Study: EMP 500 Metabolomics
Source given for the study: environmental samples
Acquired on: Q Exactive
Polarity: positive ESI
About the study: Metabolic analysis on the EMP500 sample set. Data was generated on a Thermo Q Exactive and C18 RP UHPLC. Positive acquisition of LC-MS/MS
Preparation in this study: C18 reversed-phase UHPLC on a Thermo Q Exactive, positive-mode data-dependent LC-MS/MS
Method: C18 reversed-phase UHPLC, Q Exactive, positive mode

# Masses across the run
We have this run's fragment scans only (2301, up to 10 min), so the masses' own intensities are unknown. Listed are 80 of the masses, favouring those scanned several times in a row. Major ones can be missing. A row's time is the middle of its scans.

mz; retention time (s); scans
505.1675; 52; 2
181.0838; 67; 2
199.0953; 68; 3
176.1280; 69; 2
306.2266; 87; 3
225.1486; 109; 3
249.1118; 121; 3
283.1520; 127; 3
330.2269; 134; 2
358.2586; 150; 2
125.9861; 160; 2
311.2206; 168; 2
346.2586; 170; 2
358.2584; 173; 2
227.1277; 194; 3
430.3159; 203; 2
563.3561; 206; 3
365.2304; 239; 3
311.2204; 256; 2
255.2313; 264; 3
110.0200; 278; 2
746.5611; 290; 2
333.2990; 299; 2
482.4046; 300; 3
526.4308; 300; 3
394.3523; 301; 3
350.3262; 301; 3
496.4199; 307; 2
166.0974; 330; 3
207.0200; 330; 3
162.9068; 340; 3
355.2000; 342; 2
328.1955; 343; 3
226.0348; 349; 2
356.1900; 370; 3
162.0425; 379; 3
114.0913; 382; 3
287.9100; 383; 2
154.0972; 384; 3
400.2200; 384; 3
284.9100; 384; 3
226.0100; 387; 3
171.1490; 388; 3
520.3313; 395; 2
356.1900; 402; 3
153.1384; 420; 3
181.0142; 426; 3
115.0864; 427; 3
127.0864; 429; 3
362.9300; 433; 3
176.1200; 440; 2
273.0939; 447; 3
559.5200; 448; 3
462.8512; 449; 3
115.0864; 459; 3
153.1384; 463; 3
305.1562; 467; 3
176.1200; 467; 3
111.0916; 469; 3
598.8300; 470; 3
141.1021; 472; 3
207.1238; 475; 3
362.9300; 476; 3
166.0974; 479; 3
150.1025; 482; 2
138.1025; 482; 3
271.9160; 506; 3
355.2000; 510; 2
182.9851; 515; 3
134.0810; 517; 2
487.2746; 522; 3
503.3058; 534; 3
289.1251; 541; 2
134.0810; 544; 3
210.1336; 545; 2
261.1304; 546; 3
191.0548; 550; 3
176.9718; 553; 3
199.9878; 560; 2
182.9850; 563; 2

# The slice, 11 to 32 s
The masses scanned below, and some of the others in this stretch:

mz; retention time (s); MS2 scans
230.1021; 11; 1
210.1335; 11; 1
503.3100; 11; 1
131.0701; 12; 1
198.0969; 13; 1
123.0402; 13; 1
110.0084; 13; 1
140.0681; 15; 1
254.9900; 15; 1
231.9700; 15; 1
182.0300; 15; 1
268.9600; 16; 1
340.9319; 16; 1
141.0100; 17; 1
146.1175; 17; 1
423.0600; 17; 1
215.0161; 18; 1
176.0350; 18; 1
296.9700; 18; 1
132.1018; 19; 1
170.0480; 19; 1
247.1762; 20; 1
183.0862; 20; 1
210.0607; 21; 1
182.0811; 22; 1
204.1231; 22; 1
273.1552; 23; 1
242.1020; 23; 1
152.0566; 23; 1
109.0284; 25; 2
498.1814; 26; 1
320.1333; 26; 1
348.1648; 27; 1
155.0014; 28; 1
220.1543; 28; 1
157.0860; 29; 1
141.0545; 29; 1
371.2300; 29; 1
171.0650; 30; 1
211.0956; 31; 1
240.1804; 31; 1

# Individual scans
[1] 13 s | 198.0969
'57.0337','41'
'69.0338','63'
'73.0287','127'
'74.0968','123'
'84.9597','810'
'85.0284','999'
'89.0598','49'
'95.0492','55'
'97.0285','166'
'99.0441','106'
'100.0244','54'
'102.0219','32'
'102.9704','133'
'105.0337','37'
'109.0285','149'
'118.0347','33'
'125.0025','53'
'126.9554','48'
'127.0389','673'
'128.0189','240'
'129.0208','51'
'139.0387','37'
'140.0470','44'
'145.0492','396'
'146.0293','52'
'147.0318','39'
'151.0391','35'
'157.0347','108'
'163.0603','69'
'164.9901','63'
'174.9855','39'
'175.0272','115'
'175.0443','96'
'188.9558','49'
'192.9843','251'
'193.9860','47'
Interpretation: Ion formula C6H16NO6+; adduct and structure open. (p = 0.99).
Peak assignments: 163.0603 C6H11O5+ (H2O + NH3 lost); 145.0492 C6H9O4+ (2 H2O + NH3 lost); 128.0189 CH6NO6+ (C5H10 lost); 127.0389 C6H7O3+; 109.0285 C6H5O2+; 99.0441 C5H7O2+; 97.0285 C5H5O2+; 89.0598 C4H9O2+ (C2H7NO4 lost); 85.0284 C4H5O2+; 74.0968 C4H12N+ (C2H4O6 lost); 73.0287 C3H5O2+; 69.0338 C4H5O+; 57.0337 C3H5O+

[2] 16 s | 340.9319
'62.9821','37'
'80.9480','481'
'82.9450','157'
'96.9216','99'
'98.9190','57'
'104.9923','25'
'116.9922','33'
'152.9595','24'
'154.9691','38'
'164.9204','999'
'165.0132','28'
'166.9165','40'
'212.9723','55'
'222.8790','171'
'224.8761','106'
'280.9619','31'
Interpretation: Likely inorganic or metal-containing ion. (p = 0.80)

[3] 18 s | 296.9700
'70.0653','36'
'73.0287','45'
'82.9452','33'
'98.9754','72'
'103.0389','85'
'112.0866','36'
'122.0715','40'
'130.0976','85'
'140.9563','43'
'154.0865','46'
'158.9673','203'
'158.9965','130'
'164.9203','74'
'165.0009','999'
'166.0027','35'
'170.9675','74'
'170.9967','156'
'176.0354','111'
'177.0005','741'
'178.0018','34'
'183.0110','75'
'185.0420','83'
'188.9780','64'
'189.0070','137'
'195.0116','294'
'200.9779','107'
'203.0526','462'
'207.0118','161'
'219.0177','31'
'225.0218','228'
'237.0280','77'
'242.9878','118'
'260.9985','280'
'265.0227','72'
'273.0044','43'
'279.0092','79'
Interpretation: Probably not a sample metabolite as such: calcium adduct ion, CaC5H9N2O8S+. (p = 0.51)

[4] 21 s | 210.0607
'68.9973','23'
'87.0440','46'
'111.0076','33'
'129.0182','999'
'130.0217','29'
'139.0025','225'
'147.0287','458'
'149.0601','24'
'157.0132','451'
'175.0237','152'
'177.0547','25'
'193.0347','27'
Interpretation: [M+NH4]+, C6H8O7, O=C(O)CC(O)(CC(=O)O)C(=O)O, Citric acid [level 2] A positional isomer or stereoisomer could give the same spectrum. Belongs to Organic acids and derivatives > Carboxylic acids and derivatives.
Peak assignments: 193.0347 C6H9O7+ (NH3 lost); 175.0237 C6H7O6+ (H2O + NH3 lost); 157.0132 C6H5O5+ (2 H2O + NH3 lost); 147.0287 C5H7O5+ (CH5NO2 lost); 129.0182 C5H5O4+; 111.0076 C5H3O3+; 68.9973 C3HO2+

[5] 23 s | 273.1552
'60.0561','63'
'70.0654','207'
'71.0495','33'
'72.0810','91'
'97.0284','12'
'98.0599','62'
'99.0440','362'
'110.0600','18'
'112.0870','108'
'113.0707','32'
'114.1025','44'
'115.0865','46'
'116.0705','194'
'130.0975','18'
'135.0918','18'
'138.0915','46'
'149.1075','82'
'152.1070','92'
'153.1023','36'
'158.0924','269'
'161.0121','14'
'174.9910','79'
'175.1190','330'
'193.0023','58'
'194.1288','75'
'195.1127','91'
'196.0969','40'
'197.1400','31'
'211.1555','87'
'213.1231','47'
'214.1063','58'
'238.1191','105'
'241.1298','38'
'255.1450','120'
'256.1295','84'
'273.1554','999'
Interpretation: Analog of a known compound (CCC=CC(=O)NC(CCCNC(=N)N)C(=O)O); mass difference +15.9949, +O. So [M+H]+ of C11H20N4O4. Treat the relationship as a lead only.
Peak assignments: 273.1554 precursor; 256.1295 C11H18N3O4+ (NH3 lost); 255.1450 C11H19N4O3+ (H2O lost); 213.1231 C10H17N2O3+ (CH4N2O lost); 195.1127 C10H15N2O2+ (CH6N2O2 lost); 194.1288 C10H16N3O+ (CH5NO3 lost); 175.1190 C6H15N4O2+ (C5H6O2 lost); 158.0924 C6H12N3O2+ (C5H9NO2 lost); 152.1070 C9H14NO+ (C2H7N3O3 lost); 138.0915 C8H12NO+ (C3H9N3O3 lost); 130.0975 C5H12N3O+ (C6H9NO3 lost); 116.0705 C5H10NO2+ (C6H11N3O2 lost); 115.0865 C5H11N2O+ (C6H10N2O3 lost); 114.1025 C5H12N3+ (C6H9NO4 lost); 113.0707 C5H9N2O+ (C6H12N2O3 lost); 112.0870 C5H10N3+ (C6H11NO4 lost); 99.0440 C5H7O2+ (C6H14N4O2 lost); 98.0599 C5H8NO+ (C6H13N3O3 lost); 72.0810 C4H10N+; 71.0495 C4H7O+; 70.0654 C4H8N+

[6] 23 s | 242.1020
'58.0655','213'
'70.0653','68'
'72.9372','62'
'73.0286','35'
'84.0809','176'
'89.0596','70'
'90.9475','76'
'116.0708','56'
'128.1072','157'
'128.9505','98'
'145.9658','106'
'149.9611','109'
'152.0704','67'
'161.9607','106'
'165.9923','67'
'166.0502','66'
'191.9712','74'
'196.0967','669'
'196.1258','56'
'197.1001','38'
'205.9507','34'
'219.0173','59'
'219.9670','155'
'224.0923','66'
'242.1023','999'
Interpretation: Ion formula C11H16NO5+; adduct and structure open. (p = 0.98). Likely class: Carboxylic acids and derivatives.
Ranked candidates for C11H15NO5 [M+H]+: COC1=C(OC)C(=O)C(N(C)C)=C(CO)C1=O: 0.13; not listed: 0.87
Peak assignments: 242.1023 precursor; 224.0923 C11H14NO4+ (H2O lost); 196.0967 C10H14NO3+ (CH2O2 lost); 166.0502 C8H8NO3+ (C3H8O2 lost); 152.0704 C8H10NO2+ (C3H6O3 lost); 128.1072 C7H14NO+ (C4H2O4 lost); 116.0708 C5H10NO2+ (C6H6O3 lost); 89.0596 C4H9O2+ (C7H7NO3 lost); 84.0809 C5H10N+ (C6H6O5 lost); 73.0286 C3H5O2+ (C8H11NO3 lost); 70.0653 C4H8N+ (C7H8O5 lost); 58.0655 C3H8N+ (C8H8O5 lost)

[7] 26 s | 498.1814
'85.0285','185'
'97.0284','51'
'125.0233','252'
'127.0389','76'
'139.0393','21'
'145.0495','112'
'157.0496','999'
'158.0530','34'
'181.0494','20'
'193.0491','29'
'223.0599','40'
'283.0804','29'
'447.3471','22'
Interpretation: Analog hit: Orcinol gentiobioside | Cc1cc(O)cc(OC2OC(COC3OC(CO)C(O)C(O)C3O)C(O)C(O)C2O)c1 | [M+NH4]+ | delta +31.9898 | +O2. That gives C19H28O14 ([M+NH4]+). The formula is firmer than the structure.
Peak assignments: 223.0599 C11H11O5+; 181.0494 C9H9O4+; 157.0496 C7H9O4+; 145.0495 C6H9O4+; 139.0393 C7H7O3+; 127.0389 C6H7O3+; 97.0284 C5H5O2+; 85.0285 C4H5O2+

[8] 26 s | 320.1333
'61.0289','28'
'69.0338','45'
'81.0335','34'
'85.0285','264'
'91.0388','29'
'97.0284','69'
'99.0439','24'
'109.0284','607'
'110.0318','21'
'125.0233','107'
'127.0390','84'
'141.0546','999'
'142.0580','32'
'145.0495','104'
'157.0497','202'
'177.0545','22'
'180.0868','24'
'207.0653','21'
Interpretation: Likely formula C13H18O8 ([M+NH4]+, ion C13H22NO8+). (p = 1.00). Likely class: Organooxygen compounds.
Ranked candidates for C13H18O8 [M+NH4]+: Methoxybenzenediol + O-Hex, COc1cc(O)ccc1OC1OC(CO)C(O)C(O)C1O: 0.26; COc1cc(O)cc(OC2OC(CO)C(O)C(O)C2O)c1: 0.13; Tachioside, COc1cc(OC2OC(CO)C(O)C(O)C2O)ccc1O: 0.12; COc1ccc(O)c(OC2OC(CO)C(O)C(O)C2O)c1: 0.07; COc1c(O)cccc1OC1OC(CO)C(O)C(O)C1O: 0.06; not listed: 0.36
Peak assignments: 157.0497 C7H9O4+ (C6H13NO4 lost); 145.0495 C6H9O4+ (C7H13NO4 lost); 141.0546 C7H9O3+ (C6H13NO5 lost); 127.0390 C6H7O3+ (C7H15NO5 lost); 125.0233 C6H5O3+ (C7H17NO5 lost); 109.0284 C6H5O2+; 97.0284 C5H5O2+; 85.0285 C4H5O2+; 69.0338 C4H5O+

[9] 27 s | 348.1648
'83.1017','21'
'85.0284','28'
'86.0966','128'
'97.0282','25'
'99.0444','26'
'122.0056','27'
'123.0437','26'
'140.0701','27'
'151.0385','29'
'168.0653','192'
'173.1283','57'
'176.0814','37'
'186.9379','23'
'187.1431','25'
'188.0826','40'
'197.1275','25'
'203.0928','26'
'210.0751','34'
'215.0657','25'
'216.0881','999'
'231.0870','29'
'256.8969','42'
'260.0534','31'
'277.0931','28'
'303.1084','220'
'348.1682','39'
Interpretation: Neutral losses: C2H7N to 303.1084. By mass alone: 86.0966 C5H12N+. No confident formula. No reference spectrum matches.

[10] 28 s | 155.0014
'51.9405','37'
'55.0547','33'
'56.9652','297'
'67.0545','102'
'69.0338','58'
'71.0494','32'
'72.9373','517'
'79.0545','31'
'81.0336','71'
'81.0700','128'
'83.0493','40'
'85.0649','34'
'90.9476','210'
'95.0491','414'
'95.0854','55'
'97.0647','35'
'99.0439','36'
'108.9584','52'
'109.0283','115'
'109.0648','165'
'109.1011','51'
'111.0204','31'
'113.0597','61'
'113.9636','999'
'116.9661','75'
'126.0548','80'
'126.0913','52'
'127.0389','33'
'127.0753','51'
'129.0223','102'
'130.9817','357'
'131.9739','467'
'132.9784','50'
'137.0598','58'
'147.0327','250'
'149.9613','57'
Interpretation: Probably not a sample metabolite as such: iron adduct ion, FeC3H7N4+. (p = 0.86)

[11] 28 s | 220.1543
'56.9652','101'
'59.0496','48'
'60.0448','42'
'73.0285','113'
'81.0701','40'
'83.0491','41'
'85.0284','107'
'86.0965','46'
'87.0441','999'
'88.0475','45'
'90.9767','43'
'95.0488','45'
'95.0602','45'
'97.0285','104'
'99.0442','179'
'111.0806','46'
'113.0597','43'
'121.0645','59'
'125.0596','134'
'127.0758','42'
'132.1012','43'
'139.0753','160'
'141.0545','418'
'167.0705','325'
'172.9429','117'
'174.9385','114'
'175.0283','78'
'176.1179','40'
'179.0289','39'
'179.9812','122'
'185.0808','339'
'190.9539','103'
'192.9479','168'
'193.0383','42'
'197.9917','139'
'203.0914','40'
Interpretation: Likely formula C10H18O4 ([M+NH4]+, ion C10H22NO4+).

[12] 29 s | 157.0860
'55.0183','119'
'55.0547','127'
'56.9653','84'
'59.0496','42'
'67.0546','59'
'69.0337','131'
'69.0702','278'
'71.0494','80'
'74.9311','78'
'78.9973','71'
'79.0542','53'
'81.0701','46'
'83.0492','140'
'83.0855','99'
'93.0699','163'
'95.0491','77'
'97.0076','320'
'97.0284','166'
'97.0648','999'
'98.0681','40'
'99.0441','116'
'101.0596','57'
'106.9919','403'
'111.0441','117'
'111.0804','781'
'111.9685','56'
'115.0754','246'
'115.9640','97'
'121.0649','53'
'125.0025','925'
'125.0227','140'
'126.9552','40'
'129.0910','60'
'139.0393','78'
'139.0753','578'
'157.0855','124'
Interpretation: Likely formula C8H12O3 ([M+H]+, ion C8H13O3+). (p = 0.75).
Ranked candidates for C8H12O3 [M+H]+: 6-(2-oxopropyl)oxan-2-one, CC(=O)CC1CCCC(=O)O1: 0.07; 5-butanoyloxolan-2-one, CCCC(=O)C1CCC(=O)O1: 0.05; 3-(3-oxobutyl)oxolan-2-one, CC(=O)CCC1CCOC1=O: 0.03; not listed: 0.85
Peak assignments: 157.0855 precursor; 139.0753 C8H11O2+ (H2O lost); 129.0910 C7H13O2+ (CO lost); 121.0649 C8H9O+ (2 H2O lost); 115.0754 C6H11O2+ (C2H2O lost); 111.0804 C7H11O+ (CH2O2 lost); 111.0441 C6H7O2+ (C2H6O lost); 101.0596 C5H9O2+ (C3H4O lost); 99.0441 C5H7O2+ (C3H6O lost); 97.0648 C6H9O+ (C2H4O2 lost); 97.0284 C5H5O2+ (C3H8O lost); 95.0491 C6H7O+ (C2H6O2 lost); 93.0699 C7H9+ (CH2O2 + H2O lost); 83.0855 C6H11+ (C2H2O3 lost); 83.0492 C5H7O+ (C3H6O2 lost); 81.0701 C6H9+ (C2H4O3 lost); 79.0542 C6H7+ (C2H6O3 lost); 71.0494 C4H7O+ (C4H6O2 lost); 69.0702 C5H9+ (C3H4O3 lost); 69.0337 C4H5O+ (C4H8O2 lost); 67.0546 C5H7+ (C3H6O3 lost); 59.0496 C3H7O+ (C5H6O2 lost); 55.0547 C4H7+ (C4H6O3 lost); 55.0183 C3H3O+ (C5H10O2 lost)

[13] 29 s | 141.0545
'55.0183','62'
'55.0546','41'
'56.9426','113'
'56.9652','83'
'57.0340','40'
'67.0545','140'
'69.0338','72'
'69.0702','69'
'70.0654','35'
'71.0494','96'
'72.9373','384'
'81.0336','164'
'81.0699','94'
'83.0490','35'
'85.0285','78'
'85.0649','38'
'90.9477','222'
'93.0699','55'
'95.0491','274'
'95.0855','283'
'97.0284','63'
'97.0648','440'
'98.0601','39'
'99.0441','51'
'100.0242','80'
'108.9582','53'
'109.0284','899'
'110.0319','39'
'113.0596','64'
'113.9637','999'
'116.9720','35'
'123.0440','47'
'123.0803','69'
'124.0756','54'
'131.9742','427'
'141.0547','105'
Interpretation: Ion formula C7H9O3+; adduct and structure open. Some main peaks are unassigned, so the spectrum may be mixed.

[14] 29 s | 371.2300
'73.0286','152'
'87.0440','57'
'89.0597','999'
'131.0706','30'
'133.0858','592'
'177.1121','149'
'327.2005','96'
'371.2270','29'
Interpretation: [M+H]+ of C16H34O9; probably Octaethylene glycol, OCCOCCOCCOCCOCCOCCOCCOCCO or a near isomer. (p = 0.77).
Ranked candidates for C16H34O9 [M+H]+: Octaethylene glycol, OCCOCCOCCOCCOCCOCCOCCOCCO: 0.46; not listed: 0.54
Peak assignments: 371.2270 precursor; 327.2005 C14H31O8+ (C2H4O lost); 177.1121 C8H17O4+ (C8H18O5 lost); 133.0858 C6H13O3+; 89.0597 C4H9O2+; 87.0440 C4H7O2+; 73.0286 C3H5O2+

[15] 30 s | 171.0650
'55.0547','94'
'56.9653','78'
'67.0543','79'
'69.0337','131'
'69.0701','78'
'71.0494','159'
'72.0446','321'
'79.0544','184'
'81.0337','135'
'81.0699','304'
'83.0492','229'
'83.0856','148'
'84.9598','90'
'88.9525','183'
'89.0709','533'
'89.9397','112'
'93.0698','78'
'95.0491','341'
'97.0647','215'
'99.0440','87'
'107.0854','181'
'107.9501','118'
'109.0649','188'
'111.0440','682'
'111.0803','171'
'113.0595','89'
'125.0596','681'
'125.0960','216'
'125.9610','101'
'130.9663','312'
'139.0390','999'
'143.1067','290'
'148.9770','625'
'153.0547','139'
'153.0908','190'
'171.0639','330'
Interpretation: Likely formula C8H10O4 ([M+H]+, ion C8H11O4+). (p = 0.97).
Peak assignments: 171.0639 precursor; 153.0547 C8H9O3+ (H2O lost); 139.0390 C7H7O3+ (CH4O lost); 125.0596 C7H9O2+ (CH2O2 lost); 113.0595 C6H9O2+ (C2H2O2 lost); 111.0440 C6H7O2+ (C2H4O2 lost); 109.0649 C7H9O+ (CH2O3 lost); 99.0440 C5H7O2+ (C3H4O2 lost); 97.0647 C6H9O+ (C2H2O3 lost); 95.0491 C6H7O+ (C2H4O3 lost); 93.0698 C7H9+ (CH2O4 lost); 83.0856 C6H11+ (C2O4 lost); 83.0492 C5H7O+ (C3H4O3 lost); 81.0699 C6H9+ (C2H2O4 lost); 81.0337 C5H5O+ (C3H6O3 lost); 79.0544 C6H7+ (C2H4O4 lost); 71.0494 C4H7O+ (C4H4O3 lost); 69.0701 C5H9+ (C3H2O4 lost); 69.0337 C4H5O+ (C4H6O3 lost); 67.0543 C5H7+ (C3H4O4 lost); 55.0547 C4H7+ (C4H4O4 lost)

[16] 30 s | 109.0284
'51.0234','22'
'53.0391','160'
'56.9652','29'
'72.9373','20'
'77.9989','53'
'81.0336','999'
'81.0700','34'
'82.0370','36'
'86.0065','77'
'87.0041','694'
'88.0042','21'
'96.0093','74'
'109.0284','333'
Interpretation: Ion formula C6H5O2+; adduct and structure open. (p = 0.96).
Peak assignments: 109.0284 precursor; 81.0336 C5H5O+ (CO lost); 53.0391 C4H5+ (C2O2 lost)

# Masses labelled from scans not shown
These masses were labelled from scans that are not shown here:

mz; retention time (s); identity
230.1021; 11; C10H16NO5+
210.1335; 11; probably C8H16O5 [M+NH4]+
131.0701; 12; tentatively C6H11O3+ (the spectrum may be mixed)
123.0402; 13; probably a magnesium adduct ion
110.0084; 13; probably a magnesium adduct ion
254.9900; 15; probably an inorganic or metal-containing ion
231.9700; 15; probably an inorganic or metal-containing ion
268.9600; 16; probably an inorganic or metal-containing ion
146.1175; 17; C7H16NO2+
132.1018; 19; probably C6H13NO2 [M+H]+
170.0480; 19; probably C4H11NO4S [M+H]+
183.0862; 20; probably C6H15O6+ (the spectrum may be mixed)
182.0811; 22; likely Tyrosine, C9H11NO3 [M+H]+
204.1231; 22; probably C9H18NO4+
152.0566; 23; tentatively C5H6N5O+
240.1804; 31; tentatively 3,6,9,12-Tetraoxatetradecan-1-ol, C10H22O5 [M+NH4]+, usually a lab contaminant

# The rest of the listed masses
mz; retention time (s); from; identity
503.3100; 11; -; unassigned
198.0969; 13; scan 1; C6H16NO6+
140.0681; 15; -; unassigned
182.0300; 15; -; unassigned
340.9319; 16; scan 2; probably an inorganic or metal-containing ion
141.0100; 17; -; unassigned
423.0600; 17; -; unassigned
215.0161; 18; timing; probably [M+Na]+ of the molecule that gives 210.0607 (putatively Citric acid)
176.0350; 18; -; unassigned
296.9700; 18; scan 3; probably a calcium adduct ion
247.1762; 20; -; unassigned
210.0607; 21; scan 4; putatively Citric acid, C6H8O7 [M+NH4]+
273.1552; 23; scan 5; probably C11H20N4O4 [M+H]+
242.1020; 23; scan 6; C11H16NO5+
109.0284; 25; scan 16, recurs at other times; C6H5O2+ (perhaps background, or a peak's tail)
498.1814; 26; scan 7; probably C19H28O14 [M+NH4]+
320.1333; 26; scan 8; probably C13H18O8 [M+NH4]+
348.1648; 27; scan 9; unassigned
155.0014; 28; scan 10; probably an iron adduct ion
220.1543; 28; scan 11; probably C10H18O4 [M+NH4]+
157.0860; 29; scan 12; probably C8H12O3 [M+H]+
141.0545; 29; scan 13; probably C7H9O3+ (the spectrum may be mixed)
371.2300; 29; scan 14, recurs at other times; likely Octaethylene glycol or an isomer, C16H34O9 [M+H]+, usually a lab contaminant (perhaps background, or a peak's tail)
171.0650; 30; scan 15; probably C8H10O4 [M+H]+
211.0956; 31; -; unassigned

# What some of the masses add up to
- At 21 s, 2 masses probably come from one molecule, putatively Citric acid (C6H8O7): 210.0607 [M+NH4]+ and 215.0161 [M+Na]+.